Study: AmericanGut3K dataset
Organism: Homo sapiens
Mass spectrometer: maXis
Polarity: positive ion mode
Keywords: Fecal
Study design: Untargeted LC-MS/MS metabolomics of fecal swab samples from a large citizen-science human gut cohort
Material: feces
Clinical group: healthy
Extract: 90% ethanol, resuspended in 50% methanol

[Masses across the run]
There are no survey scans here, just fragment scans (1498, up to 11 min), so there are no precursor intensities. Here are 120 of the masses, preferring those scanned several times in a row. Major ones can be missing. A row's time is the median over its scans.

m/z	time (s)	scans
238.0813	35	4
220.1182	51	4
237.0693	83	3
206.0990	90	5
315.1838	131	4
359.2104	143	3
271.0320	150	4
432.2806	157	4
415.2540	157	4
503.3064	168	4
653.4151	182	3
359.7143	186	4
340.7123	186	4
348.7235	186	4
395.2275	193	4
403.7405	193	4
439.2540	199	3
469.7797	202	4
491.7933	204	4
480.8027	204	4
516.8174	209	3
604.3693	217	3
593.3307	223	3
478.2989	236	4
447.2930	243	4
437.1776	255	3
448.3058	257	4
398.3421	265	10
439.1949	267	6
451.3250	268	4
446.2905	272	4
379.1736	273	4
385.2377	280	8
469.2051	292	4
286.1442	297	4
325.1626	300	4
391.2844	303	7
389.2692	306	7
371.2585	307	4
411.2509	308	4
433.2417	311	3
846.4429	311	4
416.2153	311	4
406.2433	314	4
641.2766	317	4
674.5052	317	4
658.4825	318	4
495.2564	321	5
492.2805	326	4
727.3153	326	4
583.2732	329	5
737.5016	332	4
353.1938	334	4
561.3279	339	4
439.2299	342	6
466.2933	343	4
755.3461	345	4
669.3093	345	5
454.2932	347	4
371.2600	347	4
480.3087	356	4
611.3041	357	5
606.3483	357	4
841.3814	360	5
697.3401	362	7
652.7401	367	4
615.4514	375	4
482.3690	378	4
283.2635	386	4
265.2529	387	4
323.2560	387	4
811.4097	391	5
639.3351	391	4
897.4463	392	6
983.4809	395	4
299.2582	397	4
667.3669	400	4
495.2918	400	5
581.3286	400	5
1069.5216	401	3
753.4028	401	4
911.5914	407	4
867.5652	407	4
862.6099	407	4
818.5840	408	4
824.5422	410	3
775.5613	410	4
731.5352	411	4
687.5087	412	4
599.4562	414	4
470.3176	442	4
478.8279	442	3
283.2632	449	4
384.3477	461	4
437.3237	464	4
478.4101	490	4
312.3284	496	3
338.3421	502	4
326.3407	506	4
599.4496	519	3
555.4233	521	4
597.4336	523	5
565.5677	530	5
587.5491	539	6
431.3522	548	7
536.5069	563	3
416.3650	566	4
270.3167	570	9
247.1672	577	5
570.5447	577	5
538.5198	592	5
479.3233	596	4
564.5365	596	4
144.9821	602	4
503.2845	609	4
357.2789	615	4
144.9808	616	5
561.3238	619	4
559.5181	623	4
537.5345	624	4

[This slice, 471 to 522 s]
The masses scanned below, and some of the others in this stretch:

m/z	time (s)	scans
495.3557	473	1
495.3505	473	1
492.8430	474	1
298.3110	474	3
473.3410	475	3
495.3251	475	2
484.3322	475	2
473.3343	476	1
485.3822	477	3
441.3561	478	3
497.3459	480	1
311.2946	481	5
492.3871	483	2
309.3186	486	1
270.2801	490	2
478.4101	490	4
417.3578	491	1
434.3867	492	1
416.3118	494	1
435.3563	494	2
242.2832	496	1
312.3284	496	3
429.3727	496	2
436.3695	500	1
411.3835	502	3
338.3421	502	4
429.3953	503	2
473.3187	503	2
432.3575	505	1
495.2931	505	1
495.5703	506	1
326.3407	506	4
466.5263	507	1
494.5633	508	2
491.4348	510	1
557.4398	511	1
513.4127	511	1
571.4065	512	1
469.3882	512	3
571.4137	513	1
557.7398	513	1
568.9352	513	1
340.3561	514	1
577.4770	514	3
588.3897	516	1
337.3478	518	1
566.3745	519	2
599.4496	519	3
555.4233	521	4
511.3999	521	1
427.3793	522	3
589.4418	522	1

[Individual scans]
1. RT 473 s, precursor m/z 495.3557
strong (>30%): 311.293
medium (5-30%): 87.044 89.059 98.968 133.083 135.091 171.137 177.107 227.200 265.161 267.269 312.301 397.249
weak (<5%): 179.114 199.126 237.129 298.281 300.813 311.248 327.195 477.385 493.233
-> Ion formula probably C24H52N2O6P+. A better scan would help confirm this. Estimated probability 0.81.
Peaks: m/z 311.293 C20H39O2+ (C4H13N2O4P lost); m/z 267.269 C18H35O+; m/z 227.200 C14H27O2+; m/z 171.137 C10H19O2+; m/z 135.091 C8H11N2+; m/z 87.044 C4H7O2+

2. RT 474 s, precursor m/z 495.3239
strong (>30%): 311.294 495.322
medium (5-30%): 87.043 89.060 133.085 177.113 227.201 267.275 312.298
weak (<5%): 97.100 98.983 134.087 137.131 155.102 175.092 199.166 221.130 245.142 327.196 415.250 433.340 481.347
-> Low-mass fragments fit 137.131 C10H17+, 89.060 C4H9O2+.

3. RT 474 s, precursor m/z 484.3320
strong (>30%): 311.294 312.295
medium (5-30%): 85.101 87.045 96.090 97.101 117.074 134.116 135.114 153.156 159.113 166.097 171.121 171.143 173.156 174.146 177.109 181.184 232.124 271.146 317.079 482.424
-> Low-mass fragments fit 134.116 C6H16NO2+, 97.101 C7H13+, 87.045 C4H7O2+, 85.101 C6H13+.

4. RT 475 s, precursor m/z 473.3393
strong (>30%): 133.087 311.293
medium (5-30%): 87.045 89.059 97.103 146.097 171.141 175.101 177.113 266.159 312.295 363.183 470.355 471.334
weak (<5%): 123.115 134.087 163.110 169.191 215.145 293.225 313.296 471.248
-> Low-mass fragments fit 146.097 C10H12N+, 89.059 C4H9O2+.

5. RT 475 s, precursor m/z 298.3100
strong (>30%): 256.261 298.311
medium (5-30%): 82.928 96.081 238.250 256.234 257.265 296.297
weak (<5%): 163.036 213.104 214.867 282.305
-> Ion formula C19H40NO+; adduct and structure open. A better scan would help confirm this.

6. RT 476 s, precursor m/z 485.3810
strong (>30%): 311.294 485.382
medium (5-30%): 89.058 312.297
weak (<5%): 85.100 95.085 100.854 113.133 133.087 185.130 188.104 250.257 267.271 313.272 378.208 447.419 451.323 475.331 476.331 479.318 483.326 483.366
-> Ion formula probably C28H53O6+. A better scan would help confirm this. Estimated probability 0.77.
Peaks: m/z 485.382 C28H53O6+ precursor; m/z 313.272 C19H37O3+ (C9H16O3 lost); m/z 311.294 C20H39O2+ (C8H14O4 lost); m/z 113.133 C8H17+; m/z 95.085 C7H11+; m/z 85.100 C6H13+
Possible structures for C28H52O6 [M+H]+ (probability): C=C(C)C(=O)OCCOCCOCCOC(=O)CCCCCCCCCCCCCCCCC: 20%; other: 80%

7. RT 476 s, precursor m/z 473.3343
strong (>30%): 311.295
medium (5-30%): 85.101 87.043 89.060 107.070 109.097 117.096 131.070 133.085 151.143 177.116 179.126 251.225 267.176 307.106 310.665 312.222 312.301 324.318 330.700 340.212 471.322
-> Ion formula probably C28H45N2O4+. A better scan would help confirm this. Estimated probability 0.60.
Peaks: m/z 311.295 C20H39O2+ (C8H6N2O2 lost); m/z 179.126 C8H19O4+; m/z 131.070 C6H11O3+; m/z 107.070 C4H11O3+; m/z 87.043 C4H7O2+; m/z 85.101 C6H13+

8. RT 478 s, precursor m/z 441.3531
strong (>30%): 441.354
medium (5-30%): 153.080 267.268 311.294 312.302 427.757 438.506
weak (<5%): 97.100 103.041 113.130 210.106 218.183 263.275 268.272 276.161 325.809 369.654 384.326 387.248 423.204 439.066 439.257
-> Ion formula probably C24H50NaO5+. This ion alone may not settle the call.

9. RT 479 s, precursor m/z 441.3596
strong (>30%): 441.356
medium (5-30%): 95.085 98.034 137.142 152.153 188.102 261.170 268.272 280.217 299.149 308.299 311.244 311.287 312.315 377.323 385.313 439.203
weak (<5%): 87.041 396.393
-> Ion formula probably C26H49O5+. A better scan would help confirm this.

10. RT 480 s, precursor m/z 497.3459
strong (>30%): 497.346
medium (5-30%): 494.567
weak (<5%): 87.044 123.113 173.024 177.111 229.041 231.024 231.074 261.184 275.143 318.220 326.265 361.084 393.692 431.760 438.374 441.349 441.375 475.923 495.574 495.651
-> Ion formula probably C28H49O7+. A better scan would help confirm this.

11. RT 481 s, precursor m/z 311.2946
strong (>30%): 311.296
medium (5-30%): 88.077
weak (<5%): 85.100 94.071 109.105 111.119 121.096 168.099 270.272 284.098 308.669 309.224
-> Likely formula C20H38O2 ([M+H]+, ion C20H39O2+).

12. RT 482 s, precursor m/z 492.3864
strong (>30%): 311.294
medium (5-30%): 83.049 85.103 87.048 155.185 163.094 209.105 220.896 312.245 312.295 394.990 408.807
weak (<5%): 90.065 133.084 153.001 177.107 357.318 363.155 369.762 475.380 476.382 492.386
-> Ion formula probably C26H54NO7+. This ion alone may not settle the call. Estimated probability 0.66.
Peaks: m/z 492.386 C26H54NO7+ precursor; m/z 311.294 C20H39O2+ (C6H15NO5 lost); m/z 209.105 C11H15NO3+•; m/z 83.049 C5H7O+

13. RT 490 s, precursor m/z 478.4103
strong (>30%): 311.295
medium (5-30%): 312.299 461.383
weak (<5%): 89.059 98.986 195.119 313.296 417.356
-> Ion formula C26H56NO6+; adduct and structure open. Much of the strong signal is not assigned to this ion.

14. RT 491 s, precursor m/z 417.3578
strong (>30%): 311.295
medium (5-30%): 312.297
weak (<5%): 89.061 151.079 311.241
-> Likely formula C24H48O5 ([M+H]+, ion C24H49O5+). A better scan would help confirm this. Estimated probability 0.73.
Peaks: m/z 311.295 C20H39O2+ (C4H10O3 lost)
Possible structures for C24H48O5 [M+H]+ (probability): 2-[2-(2-hydroxyethoxy)ethoxy]ethyl 16-methylheptadecanoate, CC(C)CCCCCCCCCCCCCCC(=O)OCCOCCOCCO: 25%; 2-[2-(2-hydroxyethoxy)ethoxy]ethyl octadecanoate, CCCCCCCCCCCCCCCCCC(=O)OCCOCCOCCO: 14%; 2-[2-(2-hydroxyethoxy)ethoxy]ethyl 2-octyldecanoate, CCCCCCCCC(CCCCCCCC)C(=O)OCCOCCOCCO: 4%; CCCCCCCCCCCC1(CCCCCCOCC(CO)OC)OCCO1: 3%; 3-[6-(3-decyl-1,4-dioxan-2-yl)hexoxy]-2-methoxypropan-1-ol, CCCCCCCCCCC1OCCOC1CCCCCCOCC(CO)OC: 3%; other: 51%

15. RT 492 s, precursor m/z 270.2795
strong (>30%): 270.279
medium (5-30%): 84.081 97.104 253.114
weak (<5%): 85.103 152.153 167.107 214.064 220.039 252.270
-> Ion formula probably C17H36NO+.

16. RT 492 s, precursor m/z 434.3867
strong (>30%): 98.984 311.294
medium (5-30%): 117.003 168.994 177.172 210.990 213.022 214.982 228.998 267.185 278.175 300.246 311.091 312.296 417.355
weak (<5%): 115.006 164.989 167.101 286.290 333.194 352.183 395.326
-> Comes out with scan 14, and together they fit one molecule, C24H48O5, as [M+H]+ there and [M+NH4]+ here. That would make the ion C24H52NO5+.

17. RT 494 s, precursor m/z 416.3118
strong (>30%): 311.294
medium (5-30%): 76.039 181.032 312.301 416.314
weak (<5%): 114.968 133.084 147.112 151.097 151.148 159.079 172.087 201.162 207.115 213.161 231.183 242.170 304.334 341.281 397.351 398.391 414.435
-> Low-mass fragments fit 76.039 C2H6NO2+. Formula candidates: C21H42N3O5+, score 0.24.

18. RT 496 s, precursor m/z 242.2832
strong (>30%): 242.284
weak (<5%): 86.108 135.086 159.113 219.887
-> Ion formula probably C16H36N+.

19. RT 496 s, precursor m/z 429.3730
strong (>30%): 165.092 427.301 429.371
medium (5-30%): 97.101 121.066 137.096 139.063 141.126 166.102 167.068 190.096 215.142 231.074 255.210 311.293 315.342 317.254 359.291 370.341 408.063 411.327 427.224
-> Ion formula C29H49O2+; adduct and structure open.

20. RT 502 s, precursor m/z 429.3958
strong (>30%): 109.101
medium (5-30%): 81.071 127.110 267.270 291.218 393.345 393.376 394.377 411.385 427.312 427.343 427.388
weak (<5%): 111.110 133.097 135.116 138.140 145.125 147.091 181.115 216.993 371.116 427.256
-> Ion formula probably C26H53O4+. A better scan would help confirm this. Estimated probability 0.89.
Peaks: m/z 411.385 C26H51O3+ (H2O lost); m/z 109.101 C8H13+; m/z 81.071 C6H9+

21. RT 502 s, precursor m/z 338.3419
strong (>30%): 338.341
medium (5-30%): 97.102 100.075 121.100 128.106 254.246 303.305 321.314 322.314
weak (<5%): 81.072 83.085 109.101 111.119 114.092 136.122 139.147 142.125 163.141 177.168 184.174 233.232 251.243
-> Ion formula C22H44NO+; adduct and structure open.

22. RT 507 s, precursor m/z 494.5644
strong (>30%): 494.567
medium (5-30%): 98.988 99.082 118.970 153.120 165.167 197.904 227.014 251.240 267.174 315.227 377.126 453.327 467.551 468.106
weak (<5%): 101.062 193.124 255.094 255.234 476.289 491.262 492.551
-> Ion formula probably C34H72N+. A better scan would help confirm this.

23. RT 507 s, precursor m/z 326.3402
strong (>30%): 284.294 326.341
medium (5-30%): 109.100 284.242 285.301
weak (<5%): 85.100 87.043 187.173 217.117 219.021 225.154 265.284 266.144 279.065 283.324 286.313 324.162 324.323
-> Ion formula C21H44NO+; adduct and structure open. A better scan would help confirm this. Estimated probability 0.91.
Peaks: m/z 326.341 C21H44NO+ precursor; m/z 284.294 C18H38NO+ (C3H6 lost); m/z 109.100 C8H13+
Possible structures for C21H43NO [M+H]+ (probability): N-propan-2-yloctadecanamide, CCCCCCCCCCCCCCCCCC(=O)NC(C)C: 10%; 16-methyl-N-propan-2-ylheptadecanamide, CC(C)CCCCCCCCCCCCCCC(=O)NC(C)C: 5%; other: 85%

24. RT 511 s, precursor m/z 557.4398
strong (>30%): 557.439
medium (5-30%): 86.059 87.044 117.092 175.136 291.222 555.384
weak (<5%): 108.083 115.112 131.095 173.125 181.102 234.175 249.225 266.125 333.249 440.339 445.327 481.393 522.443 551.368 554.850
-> Ion formula probably C30H62NaO7+. This ion alone may not settle the call.

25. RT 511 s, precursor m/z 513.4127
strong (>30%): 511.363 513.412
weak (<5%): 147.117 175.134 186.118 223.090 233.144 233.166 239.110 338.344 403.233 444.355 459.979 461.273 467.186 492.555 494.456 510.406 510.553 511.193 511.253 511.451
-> Ion formula probably C28H58NaO6+. This ion alone may not settle the call.

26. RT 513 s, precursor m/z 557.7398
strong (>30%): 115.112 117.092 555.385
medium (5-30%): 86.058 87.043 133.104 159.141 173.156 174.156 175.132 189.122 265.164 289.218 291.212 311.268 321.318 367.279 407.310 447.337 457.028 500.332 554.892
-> Low-mass fragments fit 115.112 C7H15O+, 87.043 C4H7O2+.

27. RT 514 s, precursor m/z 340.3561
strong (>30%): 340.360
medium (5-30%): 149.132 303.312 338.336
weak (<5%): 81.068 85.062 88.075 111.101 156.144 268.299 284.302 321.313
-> Low-mass fragments fit 88.075 C4H10NO+.

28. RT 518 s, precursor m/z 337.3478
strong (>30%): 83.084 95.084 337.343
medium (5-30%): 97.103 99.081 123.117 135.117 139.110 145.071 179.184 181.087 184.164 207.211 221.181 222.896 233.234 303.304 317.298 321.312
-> Ion formula probably C23H45O+. A better scan would help confirm this. Much of the strong signal is not assigned to this ion.

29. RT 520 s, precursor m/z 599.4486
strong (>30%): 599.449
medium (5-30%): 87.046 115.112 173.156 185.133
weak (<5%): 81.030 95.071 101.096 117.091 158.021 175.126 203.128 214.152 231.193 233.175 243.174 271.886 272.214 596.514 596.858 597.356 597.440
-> Ion formula probably C32H64NaO8+. A better scan would help confirm this.

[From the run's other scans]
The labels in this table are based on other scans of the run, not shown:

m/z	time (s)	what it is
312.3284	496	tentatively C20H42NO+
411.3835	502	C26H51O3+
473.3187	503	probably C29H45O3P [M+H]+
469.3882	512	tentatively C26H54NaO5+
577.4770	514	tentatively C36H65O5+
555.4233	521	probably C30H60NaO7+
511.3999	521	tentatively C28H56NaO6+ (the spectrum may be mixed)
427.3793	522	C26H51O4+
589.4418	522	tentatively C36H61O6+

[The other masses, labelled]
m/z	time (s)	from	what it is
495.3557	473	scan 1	tentatively C24H52N2O6P+
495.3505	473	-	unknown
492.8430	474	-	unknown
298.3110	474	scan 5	probably C19H40NO+
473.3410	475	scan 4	unknown
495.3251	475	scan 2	unknown
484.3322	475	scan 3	unknown
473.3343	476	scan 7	tentatively C28H45N2O4+
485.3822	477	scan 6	tentatively C28H53O6+
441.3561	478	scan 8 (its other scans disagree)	tentatively C24H50NaO5+
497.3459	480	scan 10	tentatively C28H49O7+
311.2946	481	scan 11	probably C20H38O2 [M+H]+
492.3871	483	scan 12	tentatively C26H54NO7+
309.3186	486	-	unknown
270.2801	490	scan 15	tentatively C17H36NO+
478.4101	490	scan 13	probably C26H56NO6+ (the spectrum may be mixed)
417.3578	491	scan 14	probably C24H48O5 [M+H]+
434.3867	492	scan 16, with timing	probably [M+NH4]+ of the molecule that gives 417.3578 (C24H48O5)
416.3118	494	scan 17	unknown
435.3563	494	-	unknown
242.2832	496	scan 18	tentatively C16H36N+
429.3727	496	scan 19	probably C29H49O2+
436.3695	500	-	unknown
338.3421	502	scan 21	probably C22H44NO+
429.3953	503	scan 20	tentatively C26H53O4+
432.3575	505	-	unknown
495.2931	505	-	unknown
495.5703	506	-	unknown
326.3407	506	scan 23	probably C21H44NO+
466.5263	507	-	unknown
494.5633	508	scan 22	tentatively C34H72N+
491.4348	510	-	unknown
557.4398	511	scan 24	tentatively C30H62NaO7+
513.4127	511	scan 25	tentatively C28H58NaO6+
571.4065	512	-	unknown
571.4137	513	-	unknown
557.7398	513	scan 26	unknown
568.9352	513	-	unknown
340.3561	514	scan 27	unknown
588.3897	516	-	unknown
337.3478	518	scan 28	tentatively C23H45O+ (the spectrum may be mixed)
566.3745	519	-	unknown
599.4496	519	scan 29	tentatively C32H64NaO8+

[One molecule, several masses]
- At 491 s, 2 masses probably come from one molecule, C24H48O5: 417.3578 [M+H]+ and 434.3867 [M+NH4]+.